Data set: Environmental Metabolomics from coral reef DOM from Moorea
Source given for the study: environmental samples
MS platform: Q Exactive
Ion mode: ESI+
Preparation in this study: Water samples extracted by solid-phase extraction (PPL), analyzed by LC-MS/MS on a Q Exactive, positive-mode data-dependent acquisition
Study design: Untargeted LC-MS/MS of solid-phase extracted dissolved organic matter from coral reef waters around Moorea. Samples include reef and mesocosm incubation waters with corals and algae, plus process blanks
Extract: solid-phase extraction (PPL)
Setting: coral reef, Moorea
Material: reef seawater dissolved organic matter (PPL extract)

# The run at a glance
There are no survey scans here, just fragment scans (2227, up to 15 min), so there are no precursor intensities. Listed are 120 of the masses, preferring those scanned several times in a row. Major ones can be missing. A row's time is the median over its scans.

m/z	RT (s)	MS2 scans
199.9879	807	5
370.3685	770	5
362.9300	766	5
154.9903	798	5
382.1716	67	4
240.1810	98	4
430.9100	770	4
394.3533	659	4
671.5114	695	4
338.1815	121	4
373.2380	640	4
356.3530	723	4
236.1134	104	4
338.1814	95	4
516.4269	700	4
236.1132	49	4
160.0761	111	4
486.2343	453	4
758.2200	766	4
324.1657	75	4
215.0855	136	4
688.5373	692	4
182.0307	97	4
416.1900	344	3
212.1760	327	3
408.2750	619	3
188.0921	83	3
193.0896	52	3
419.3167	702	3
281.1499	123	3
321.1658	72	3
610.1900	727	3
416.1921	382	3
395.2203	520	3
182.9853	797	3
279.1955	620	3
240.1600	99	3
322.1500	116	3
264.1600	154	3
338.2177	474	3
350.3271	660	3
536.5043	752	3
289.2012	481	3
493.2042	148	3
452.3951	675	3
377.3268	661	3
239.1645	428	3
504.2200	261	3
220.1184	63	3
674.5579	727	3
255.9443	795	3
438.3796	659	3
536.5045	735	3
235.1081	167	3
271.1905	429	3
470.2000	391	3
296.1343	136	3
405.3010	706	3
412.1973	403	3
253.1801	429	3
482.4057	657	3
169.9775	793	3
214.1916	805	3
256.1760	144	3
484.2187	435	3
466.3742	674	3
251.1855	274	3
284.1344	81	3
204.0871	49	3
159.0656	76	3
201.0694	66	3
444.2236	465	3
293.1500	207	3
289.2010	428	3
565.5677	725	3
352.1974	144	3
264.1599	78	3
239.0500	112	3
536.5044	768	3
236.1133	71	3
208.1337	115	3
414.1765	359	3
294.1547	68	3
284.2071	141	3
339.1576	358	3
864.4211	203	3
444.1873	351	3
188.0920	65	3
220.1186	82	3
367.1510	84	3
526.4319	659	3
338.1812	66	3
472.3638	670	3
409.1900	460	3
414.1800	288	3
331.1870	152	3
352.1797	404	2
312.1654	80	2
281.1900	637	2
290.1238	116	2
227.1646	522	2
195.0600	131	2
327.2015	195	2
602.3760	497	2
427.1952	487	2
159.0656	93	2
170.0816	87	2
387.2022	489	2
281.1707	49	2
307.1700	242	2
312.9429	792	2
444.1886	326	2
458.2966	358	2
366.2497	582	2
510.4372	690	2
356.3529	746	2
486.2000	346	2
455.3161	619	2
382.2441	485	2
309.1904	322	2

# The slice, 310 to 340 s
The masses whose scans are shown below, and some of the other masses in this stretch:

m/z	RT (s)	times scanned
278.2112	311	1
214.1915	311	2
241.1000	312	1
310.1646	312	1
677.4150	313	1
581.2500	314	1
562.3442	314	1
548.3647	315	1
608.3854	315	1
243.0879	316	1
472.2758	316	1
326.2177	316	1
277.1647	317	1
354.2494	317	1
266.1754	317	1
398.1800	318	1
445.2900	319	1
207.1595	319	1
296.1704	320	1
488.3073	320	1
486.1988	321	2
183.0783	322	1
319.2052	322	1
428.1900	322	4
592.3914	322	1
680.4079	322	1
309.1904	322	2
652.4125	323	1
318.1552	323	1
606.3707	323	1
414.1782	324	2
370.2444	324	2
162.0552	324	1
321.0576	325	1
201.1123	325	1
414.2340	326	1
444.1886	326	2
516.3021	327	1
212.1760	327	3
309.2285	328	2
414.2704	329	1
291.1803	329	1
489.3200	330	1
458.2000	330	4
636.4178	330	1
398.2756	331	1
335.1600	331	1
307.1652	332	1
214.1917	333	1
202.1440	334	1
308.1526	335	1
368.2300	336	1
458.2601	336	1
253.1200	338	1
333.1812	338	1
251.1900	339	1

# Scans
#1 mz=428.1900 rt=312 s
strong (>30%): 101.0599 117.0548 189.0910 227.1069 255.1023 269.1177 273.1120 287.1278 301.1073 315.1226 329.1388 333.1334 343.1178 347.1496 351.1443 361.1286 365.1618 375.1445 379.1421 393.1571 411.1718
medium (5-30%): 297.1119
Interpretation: Likely formula C20H26O9 ([M+NH4]+, ion C20H30NO9+). Confidence 0.94.
Peak assignments:
101.0599 = C5H9O2+
117.0548 = C5H9O3+
189.0910 = C12H13O2+
227.1069 = C15H15O2+
269.1177 = C17H17O3+
287.1278 = C17H19O4+
297.1119 = C18H17O4+
301.1073 = C17H17O5+
315.1226 = C18H19O5+
329.1388 = C19H21O5+
333.1334 = C18H21O6+
343.1178 = C19H19O6+
347.1496 = C19H23O6+
351.1443 = C18H23O7+ (loss of C2H7NO2)
361.1286 = C19H21O7+
375.1445 = C20H23O7+ (loss of 2 H2O + NH3)

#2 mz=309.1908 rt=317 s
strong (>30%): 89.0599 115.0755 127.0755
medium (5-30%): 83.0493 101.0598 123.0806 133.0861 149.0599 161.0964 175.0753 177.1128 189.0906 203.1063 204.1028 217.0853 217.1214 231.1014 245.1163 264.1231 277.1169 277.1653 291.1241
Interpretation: Ion formula probably C14H29O7+. This ion alone may not settle the call. Confidence 0.74.
Peak assignments:
83.0493 = C5H7O+
89.0599 = C4H9O2+
101.0598 = C5H9O2+
115.0755 = C6H11O2+ (loss of C8H18O5)
123.0806 = C8H11O+
127.0755 = C7H11O2+
133.0861 = C6H13O3+ (loss of C8H16O4)
149.0599 = C9H9O2+
161.0964 = C11H13O+
177.1128 = C8H17O4+ (loss of C6H12O3)
277.1653 = C13H25O6+ (loss of CH4O)

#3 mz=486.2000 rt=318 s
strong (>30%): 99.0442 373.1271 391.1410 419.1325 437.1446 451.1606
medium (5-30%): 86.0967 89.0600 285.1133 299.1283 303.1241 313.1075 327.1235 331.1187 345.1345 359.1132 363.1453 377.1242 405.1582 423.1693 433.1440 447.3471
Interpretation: Small ions: 99.0442 C5H7O2+, 89.0600 C4H9O2+, 86.0967 C5H12N+.

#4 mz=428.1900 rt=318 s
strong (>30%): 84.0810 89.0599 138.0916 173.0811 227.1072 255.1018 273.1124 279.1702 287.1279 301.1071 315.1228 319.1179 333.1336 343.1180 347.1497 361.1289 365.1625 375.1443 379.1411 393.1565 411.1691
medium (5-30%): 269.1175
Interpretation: Composition C20H30NO9+; not identified further. Confidence 1.00.
Peak assignments:
89.0599 = C4H9O2+
173.0811 = C8H13O4+
227.1072 = C15H15O2+
269.1175 = C17H17O3+
287.1279 = C17H19O4+
301.1071 = C17H17O5+
315.1228 = C18H19O5+
319.1179 = C17H19O6+
333.1336 = C18H21O6+
343.1180 = C19H19O6+
347.1497 = C19H23O6+
361.1289 = C19H21O7+
375.1443 = C20H23O7+ (loss of 2 H2O + NH3)

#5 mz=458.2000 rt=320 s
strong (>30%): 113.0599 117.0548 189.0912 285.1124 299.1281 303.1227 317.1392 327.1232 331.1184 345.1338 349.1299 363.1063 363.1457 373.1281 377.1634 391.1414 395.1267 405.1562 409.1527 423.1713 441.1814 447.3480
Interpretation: Small ions: 117.0548 C5H9O3+, 113.0599 C6H9O2+.

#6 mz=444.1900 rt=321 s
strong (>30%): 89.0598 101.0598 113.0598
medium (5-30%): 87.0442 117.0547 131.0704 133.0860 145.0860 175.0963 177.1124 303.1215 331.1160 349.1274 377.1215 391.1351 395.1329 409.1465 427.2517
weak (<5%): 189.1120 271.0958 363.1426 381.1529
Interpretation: Candidate ion formulas, none certain: C19H31N3O7P+ 0.54; C16H37ClNNaO7P+ 0.37. If right, neutral C19H30N3O7P, [M+H]+. If C19H31N3O7P+: peaks explained: 189.1120 C9H17O4+, 177.1124 C8H17O4+, 175.0963 C8H15O4+, 145.0860 C7H13O3+, 133.0860 C6H13O3+, 131.0704 C6H11O3+, 117.0547 C5H9O3+, 113.0598 C6H9O2+, 101.0598 C5H9O2+, 89.0598 C4H9O2+, 87.0442 C4H7O2+.

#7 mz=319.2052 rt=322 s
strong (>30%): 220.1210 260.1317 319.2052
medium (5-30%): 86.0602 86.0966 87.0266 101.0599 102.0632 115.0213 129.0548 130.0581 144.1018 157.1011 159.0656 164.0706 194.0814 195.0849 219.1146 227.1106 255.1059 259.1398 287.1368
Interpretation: Mass differences fit C3H9N to 260.1317. Small ions: 157.1011 C12H13+, 144.1018 C7H14NO2+, 129.0548 C6H9O3+, 101.0599 C5H9O2+, 86.0966 C5H12N+, 86.0602 C4H8NO+.

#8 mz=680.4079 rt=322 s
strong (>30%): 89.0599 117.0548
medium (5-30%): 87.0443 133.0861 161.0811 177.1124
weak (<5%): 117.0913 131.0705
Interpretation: [M+NH4]+ of C29H58O16; best candidate, uncertain: COC(=O)COCCOCCOCCOCCOCCOCCOCCOCCOCCOCCOCCOCCOCCO. Confidence 0.69. Likely class: Carboxylic acids and derivatives.
Structure candidates for C29H58O16 [M+NH4]+, most likely first:
COC(=O)COCCOCCOCCOCCOCCOCCOCCOCCOCCOCCOCCOCCOCCO 69%
O=C(O)CCOCCOCCOCCOCCOCCOCCOCCOCCOCCOCCOCCOCCOCCO 3%
not listed 28%
Peak assignments:
87.0443 = C4H7O2+
89.0599 = C4H9O2+
117.0548 = C5H9O3+
133.0861 = C6H13O3+
161.0811 = C7H13O4+
177.1124 = C8H17O4+

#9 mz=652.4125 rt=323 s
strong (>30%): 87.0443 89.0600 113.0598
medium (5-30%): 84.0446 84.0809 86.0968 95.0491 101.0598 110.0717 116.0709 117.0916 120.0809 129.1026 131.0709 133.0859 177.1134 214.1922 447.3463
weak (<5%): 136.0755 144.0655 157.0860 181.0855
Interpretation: [M+NH4]+ of C28H58O15; best candidate, uncertain: HO-PEG14-OH, OCCOCCOCCOCCOCCOCCOCCOCCOCCOCCOCCOCCOCCOCCO. Confidence 0.65. Likely class: Organooxygen compounds.
Structure candidates for C28H58O15 [M+NH4]+, most likely first:
HO-PEG14-OH, OCCOCCOCCOCCOCCOCCOCCOCCOCCOCCOCCOCCOCCOCCO 65%
not listed 35%
Peak assignments:
87.0443 = C4H7O2+
89.0600 = C4H9O2+
95.0491 = C6H7O+
101.0598 = C5H9O2+
113.0598 = C6H9O2+
117.0916 = C6H13O2+
131.0709 = C6H11O3+
133.0859 = C6H13O3+
157.0860 = C8H13O3+
177.1134 = C8H17O4+
181.0855 = C10H13O3+

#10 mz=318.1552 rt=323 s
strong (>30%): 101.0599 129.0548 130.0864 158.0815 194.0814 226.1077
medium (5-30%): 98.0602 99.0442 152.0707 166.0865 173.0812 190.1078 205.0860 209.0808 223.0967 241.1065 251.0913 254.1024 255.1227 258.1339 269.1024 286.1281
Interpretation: Composition C14H24NO7+; not identified further. Confidence 1.00. Likely class: Carboxylic acids and derivatives.
Peak assignments:
98.0602 = C5H8NO+
99.0442 = C5H7O2+
101.0599 = C5H9O2+
129.0548 = C6H9O3+ (loss of C8H15NO4)
130.0864 = C6H12NO2+ (loss of C8H12O5)
152.0707 = C8H10NO2+ (loss of C6H14O5)
158.0815 = C7H12NO3+ (loss of C7H12O4)
166.0865 = C9H12NO2+ (loss of C5H12O5)
173.0812 = C8H13O4+ (loss of C6H11NO3)
190.1078 = C8H16NO4+ (loss of C6H8O3)
205.0860 = C12H13O3+
209.0808 = C11H13O4+
223.0967 = C12H15O4+
226.1077 = C11H16NO4+ (loss of C3H8O3)
241.1065 = C12H17O5+ (loss of C2H7NO2)
251.0913 = C13H15O5+
254.1024 = C12H16NO5+
255.1227 = C13H19O5+ (loss of CH5NO2)
258.1339 = C12H20NO5+ (loss of C2H4O2)
269.1024 = C13H17O6+
286.1281 = C13H20NO6+ (loss of CH4O)

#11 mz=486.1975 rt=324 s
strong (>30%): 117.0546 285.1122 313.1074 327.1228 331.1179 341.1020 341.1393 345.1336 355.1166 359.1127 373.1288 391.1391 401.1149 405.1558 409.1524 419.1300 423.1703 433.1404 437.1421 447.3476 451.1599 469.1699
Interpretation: Composition C22H32NO11+; not identified further. Confidence 0.99.
Peak assignments:
117.0546 = C5H9O3+
327.1228 = C19H19O5+
341.1020 = C19H17O6+
341.1393 = C20H21O5+
345.1336 = C19H21O6+
359.1127 = C19H19O7+
373.1288 = C20H21O7+
391.1391 = C20H23O8+
405.1558 = C21H25O8+
451.1599 = C22H27O10+ (loss of H2O + NH3)
469.1699 = C22H29O11+ (loss of NH3)

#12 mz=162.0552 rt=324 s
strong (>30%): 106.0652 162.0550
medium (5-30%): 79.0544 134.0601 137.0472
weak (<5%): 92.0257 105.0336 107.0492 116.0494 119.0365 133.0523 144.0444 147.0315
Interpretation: Composition C9H8NO2+; not identified further. Confidence 1.00.
Structure candidates for C9H7NO2 [M+H]+, most likely first:
1-Methylisatin, CN1C(=O)C(=O)c2ccccc21 41%
Cn1c2occc2c2ccoc21 3%
not listed 56%
Peak assignments:
79.0544 = C6H7+ (loss of C3HNO2)
105.0336 = C7H5O+ (loss of C2H3NO)
106.0652 = C7H8N+ (loss of C2O2)
134.0601 = C8H8NO+ (loss of CO)
137.0472 = C7H7NO2+•
162.0550 = C9H8NO2+ precursor

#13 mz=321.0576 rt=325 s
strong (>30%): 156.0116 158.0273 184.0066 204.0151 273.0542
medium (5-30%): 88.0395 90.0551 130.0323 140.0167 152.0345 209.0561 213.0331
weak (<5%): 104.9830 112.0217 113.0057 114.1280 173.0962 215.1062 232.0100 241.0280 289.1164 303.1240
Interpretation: Likely formula C11H16N2O5S2 ([M+H]+, ion C11H17N2O5S2+). Confidence 0.82.
Peak assignments:
88.0395 = C3H6NO2+
90.0551 = C3H8NO2+
112.0217 = C5H6NS+
130.0323 = C5H8NOS+ (loss of C6H9NO4S)
140.0167 = C6H6NOS+ (loss of C5H11NO4S)
152.0345 = C7H6NO3+ (loss of C4H11NO2S2)
156.0116 = C6H6NO2S+ (loss of C5H11NO3S)
158.0273 = C6H8NO2S+ (loss of C5H9NO3S)
184.0066 = C7H6NO3S+ (loss of C4H11NO2S)
204.0151 = C7H10NO2S2+ (loss of C4H7NO3)
209.0561 = C9H9N2O4+
213.0331 = C8H9N2O3S+ (loss of C3H8O2S)
232.0100 = C8H10NO3S2+ (loss of C3H7NO2)
241.0280 = C9H9N2O4S+
273.0542 = C10H13N2O5S+ (loss of CH4S)

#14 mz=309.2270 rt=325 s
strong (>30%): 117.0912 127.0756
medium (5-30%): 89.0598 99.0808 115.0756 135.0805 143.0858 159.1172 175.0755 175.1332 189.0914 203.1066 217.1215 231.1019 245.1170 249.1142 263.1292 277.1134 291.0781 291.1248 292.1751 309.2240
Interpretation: Ion formula probably C15H33O6+. This scan alone may not settle the call. Confidence 0.69.
Structure candidates for C15H32O6 [M+H]+, most likely first:
PPG (5), CC(O)COC(C)COC(C)COC(C)COC(C)CO 19%
CC(O)COC(C)COCC(C)OCC(C)OCC(C)O 4%
not listed 77%
Peak assignments:
89.0598 = C4H9O2+
99.0808 = C6H11O+
115.0756 = C6H11O2+
117.0912 = C6H13O2+ (loss of C9H20O4)
127.0756 = C7H11O2+
135.0805 = C9H11O+
143.0858 = C11H11+
159.1172 = C12H15+
175.1332 = C9H19O3+ (loss of C6H14O3)
309.2240 = C15H33O6+ precursor

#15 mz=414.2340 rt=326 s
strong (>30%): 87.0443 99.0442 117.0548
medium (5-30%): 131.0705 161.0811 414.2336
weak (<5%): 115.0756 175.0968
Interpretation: Likely formula C17H32O10 ([M+NH4]+, ion C17H36NO10+). Confidence 0.98. Likely class: Carboxylic acids and derivatives.
Structure candidates for C17H32O10 [M+NH4]+, most likely first:
COC(=O)CCOCCOCCOCCOCCOCCOCCC(=O)O 22%
COC(=O)CCOCCOCCOCCOCCOCCOCC(=O)OC 10%
not listed 68%
Peak assignments:
87.0443 = C4H7O2+
99.0442 = C5H7O2+
117.0548 = C5H9O3+
131.0705 = C6H11O3+
161.0811 = C7H13O4+
175.0968 = C8H15O4+
414.2336 = C17H36NO10+ precursor

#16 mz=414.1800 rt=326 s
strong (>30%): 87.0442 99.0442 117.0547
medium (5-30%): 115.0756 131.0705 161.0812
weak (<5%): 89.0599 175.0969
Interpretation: Reads as metal adduct ion. This scan alone may not settle the call. Confidence 0.73.

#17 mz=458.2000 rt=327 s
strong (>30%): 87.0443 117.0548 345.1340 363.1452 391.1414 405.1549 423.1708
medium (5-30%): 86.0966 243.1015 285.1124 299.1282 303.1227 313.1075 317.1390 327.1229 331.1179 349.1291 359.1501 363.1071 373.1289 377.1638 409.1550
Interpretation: Small ions: 117.0548 C5H9O3+, 87.0443 C4H7O2+, 86.0966 C5H12N+.

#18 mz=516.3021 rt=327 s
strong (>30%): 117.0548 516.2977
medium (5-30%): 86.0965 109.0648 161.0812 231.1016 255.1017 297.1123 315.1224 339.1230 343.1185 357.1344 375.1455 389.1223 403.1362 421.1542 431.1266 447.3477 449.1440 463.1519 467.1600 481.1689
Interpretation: Ion formula probably C22H46NO12+. This spectrum alone may not be enough to confirm it. Confidence 0.60.
Peak assignments:
109.0648 = C7H9O+
117.0548 = C5H9O3+
161.0812 = C7H13O4+
231.1016 = C14H15O3+
255.1017 = C16H15O3+
516.2977 = C22H46NO12+ precursor

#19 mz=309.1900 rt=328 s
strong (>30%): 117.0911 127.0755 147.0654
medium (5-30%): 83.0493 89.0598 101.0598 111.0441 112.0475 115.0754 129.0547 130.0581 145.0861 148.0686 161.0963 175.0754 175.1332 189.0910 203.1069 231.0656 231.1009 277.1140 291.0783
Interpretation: Ion formula probably C14H29O7+. This ion alone may not settle the call. Confidence 0.74.
Peak assignments:
83.0493 = C5H7O+
89.0598 = C4H9O2+
101.0598 = C5H9O2+
111.0441 = C6H7O2+
115.0754 = C6H11O2+ (loss of C8H18O5)
117.0911 = C6H13O2+ (loss of C8H16O5)
127.0755 = C7H11O2+
129.0547 = C6H9O3+
145.0861 = C7H13O3+ (loss of C7H16O4)
147.0654 = C6H11O4+ (loss of C8H18O3)
161.0963 = C11H13O+
175.1332 = C9H19O3+ (loss of C5H10O4)

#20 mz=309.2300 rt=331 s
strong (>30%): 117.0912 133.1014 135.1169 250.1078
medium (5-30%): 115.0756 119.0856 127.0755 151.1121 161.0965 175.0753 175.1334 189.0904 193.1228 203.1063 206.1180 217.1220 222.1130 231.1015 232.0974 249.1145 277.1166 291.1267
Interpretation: Small ions: 135.1169 C10H15+, 133.1014 C10H13+, 119.0856 C9H11+, 117.0912 C6H13O2+.

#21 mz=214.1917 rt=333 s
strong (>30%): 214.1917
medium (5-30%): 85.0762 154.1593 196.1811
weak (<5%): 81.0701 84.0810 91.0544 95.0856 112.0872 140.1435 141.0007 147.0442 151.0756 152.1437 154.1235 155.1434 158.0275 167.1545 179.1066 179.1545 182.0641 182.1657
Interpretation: Likely formula C11H23N3O ([M+H]+, ion C11H24N3O+). Confidence 0.85.
Peak assignments:
81.0701 = C6H9+ (loss of C5H15N3O)
84.0810 = C5H10N+ (loss of C6H14N2O)
85.0762 = C4H9N2+ (loss of C7H15NO)
91.0544 = C7H7+
95.0856 = C7H11+ (loss of C4H13N3O)
112.0872 = C5H10N3+ (loss of C6H14O)
140.1435 = C9H18N+ (loss of C2H6N2O)
152.1437 = C10H18N+ (loss of CH6N2O)
154.1235 = C9H16NO+ (loss of C2H8N2)
154.1593 = C10H20N+ (loss of CH4N2O)
155.1434 = C10H19O+ (loss of CH5N3)
167.1545 = C10H19N2+ (loss of CH5NO)
179.1545 = C11H19N2+ (loss of H2O + NH3)
182.1657 = C10H20N3+ (loss of CH4O)
196.1811 = C11H22N3+ (loss of H2O)
214.1917 = C11H24N3O+ precursor

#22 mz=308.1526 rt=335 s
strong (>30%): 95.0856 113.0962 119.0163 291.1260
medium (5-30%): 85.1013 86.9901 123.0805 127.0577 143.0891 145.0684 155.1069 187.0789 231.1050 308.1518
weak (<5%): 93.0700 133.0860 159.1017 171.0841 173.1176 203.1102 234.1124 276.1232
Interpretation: Ion formula probably C13H26NO5S+. Confidence 0.71.
Peak assignments:
85.1013 = C6H13+
86.9901 = C3H3OS+
93.0700 = C7H9+
95.0856 = C7H11+
113.0962 = C7H13O+ (loss of C6H13NO4S)
119.0163 = C4H7O2S+ (loss of C9H19NO3)
123.0805 = C8H11O+
127.0577 = C7H11S+ (loss of C6H15NO5)
143.0891 = C8H15S+ (loss of C5H11NO5)
145.0684 = C7H13OS+ (loss of C6H13NO4)
155.1069 = C9H15O2+ (loss of C4H11NO3S)
187.0789 = C9H15O2S+ (loss of C4H11NO3)
203.1102 = C10H19O2S+ (loss of C3H7NO3)
231.1050 = C11H19O3S+ (loss of C2H7NO2)
291.1260 = C13H23O5S+ (loss of NH3)
308.1518 = C13H26NO5S+ precursor

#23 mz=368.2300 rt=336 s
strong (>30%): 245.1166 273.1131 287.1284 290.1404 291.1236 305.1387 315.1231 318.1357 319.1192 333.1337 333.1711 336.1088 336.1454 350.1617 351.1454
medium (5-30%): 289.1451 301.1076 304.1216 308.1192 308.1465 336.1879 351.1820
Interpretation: No confident match or formula.

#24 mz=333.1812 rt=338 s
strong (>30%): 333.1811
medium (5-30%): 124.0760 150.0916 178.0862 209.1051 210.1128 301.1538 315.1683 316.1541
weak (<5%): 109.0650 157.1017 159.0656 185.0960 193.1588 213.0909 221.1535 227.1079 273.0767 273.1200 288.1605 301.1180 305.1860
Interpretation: Ion formula probably C18H25N2O4+. Confidence 0.72.
Peak assignments:
109.0650 = C7H9O+
124.0760 = C7H10NO+
150.0916 = C9H12NO+ (loss of C9H13NO3)
157.1017 = C12H13+ (loss of C6H12N2O4)
159.0656 = C7H11O4+ (loss of C11H14N2)
178.0862 = C10H12NO2+ (loss of C8H13NO2)
185.0960 = C13H13O+ (loss of C5H12N2O3)
193.1588 = C13H21O+ (loss of C5H4N2O3)
209.1051 = C11H15NO3+•
210.1128 = C11H16NO3+ (loss of C7H9NO)
213.0909 = C14H13O2+ (loss of C4H12N2O2)
221.1535 = C14H21O2+ (loss of C4H4N2O2)
227.1079 = C15H15O2+ (loss of C3H10N2O2)
288.1605 = C17H22NO3+ (loss of CH3NO)
305.1860 = C17H25N2O3+ (loss of CO)
316.1541 = C18H22NO4+ (loss of NH3)
333.1811 = C18H25N2O4+ precursor

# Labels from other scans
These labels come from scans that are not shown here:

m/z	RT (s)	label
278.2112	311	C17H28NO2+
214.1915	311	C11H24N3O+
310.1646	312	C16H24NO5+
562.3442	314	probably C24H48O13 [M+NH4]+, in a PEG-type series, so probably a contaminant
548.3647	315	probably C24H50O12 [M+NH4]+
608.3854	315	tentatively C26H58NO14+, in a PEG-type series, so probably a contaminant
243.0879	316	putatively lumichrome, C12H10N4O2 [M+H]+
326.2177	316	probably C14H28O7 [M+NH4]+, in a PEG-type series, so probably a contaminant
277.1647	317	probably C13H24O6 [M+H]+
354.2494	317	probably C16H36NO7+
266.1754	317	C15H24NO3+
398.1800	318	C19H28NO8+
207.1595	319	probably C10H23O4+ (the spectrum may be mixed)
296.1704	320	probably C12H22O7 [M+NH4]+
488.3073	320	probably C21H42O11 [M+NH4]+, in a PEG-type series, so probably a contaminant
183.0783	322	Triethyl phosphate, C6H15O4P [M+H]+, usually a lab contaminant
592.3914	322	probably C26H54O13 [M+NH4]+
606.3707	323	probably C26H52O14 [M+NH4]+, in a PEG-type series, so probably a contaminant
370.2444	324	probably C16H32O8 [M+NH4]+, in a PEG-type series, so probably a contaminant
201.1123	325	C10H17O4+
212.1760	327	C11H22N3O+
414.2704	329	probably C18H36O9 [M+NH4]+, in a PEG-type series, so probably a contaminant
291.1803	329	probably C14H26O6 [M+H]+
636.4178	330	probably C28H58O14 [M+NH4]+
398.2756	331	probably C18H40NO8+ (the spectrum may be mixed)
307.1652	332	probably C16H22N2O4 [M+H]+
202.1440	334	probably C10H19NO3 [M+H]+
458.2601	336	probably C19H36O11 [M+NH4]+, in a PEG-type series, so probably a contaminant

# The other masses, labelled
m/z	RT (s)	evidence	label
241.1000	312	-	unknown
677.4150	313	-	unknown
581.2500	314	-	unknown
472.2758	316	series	probably an ethoxylated polymer, in a series 44.026 Da apart in neutral mass
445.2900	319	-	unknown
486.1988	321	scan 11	C22H32NO11+
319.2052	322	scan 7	unknown
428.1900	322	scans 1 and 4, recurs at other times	probably C20H26O9 [M+NH4]+ (perhaps background, or a peak's tail)
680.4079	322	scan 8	tentatively COC(=O)COCCOCCOCCOCCOCCOCCOCCOCCOCCOCCOCCOCCOCCO, C29H58O16 [M+NH4]+, usually a lab contaminant
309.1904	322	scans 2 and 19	tentatively C14H29O7+
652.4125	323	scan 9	tentatively HO-PEG14-OH, C28H58O15 [M+NH4]+, usually a lab contaminant
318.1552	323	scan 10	C14H24NO7+
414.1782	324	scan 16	probably a metal adduct ion
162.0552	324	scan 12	C9H8NO2+
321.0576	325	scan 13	probably C11H16N2O5S2 [M+H]+
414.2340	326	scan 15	probably C17H32O10 [M+NH4]+, in a PEG-type series, so probably a contaminant
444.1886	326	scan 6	unknown
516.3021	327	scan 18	tentatively C22H46NO12+, in a PEG-type series, so probably a contaminant
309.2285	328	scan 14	tentatively C15H33O6+
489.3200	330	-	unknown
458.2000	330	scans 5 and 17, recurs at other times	unknown (perhaps background, or a peak's tail)
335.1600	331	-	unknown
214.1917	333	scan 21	probably C11H23N3O [M+H]+
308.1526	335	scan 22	tentatively C13H26NO5S+
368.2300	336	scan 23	unknown
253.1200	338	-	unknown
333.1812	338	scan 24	tentatively C18H25N2O4+
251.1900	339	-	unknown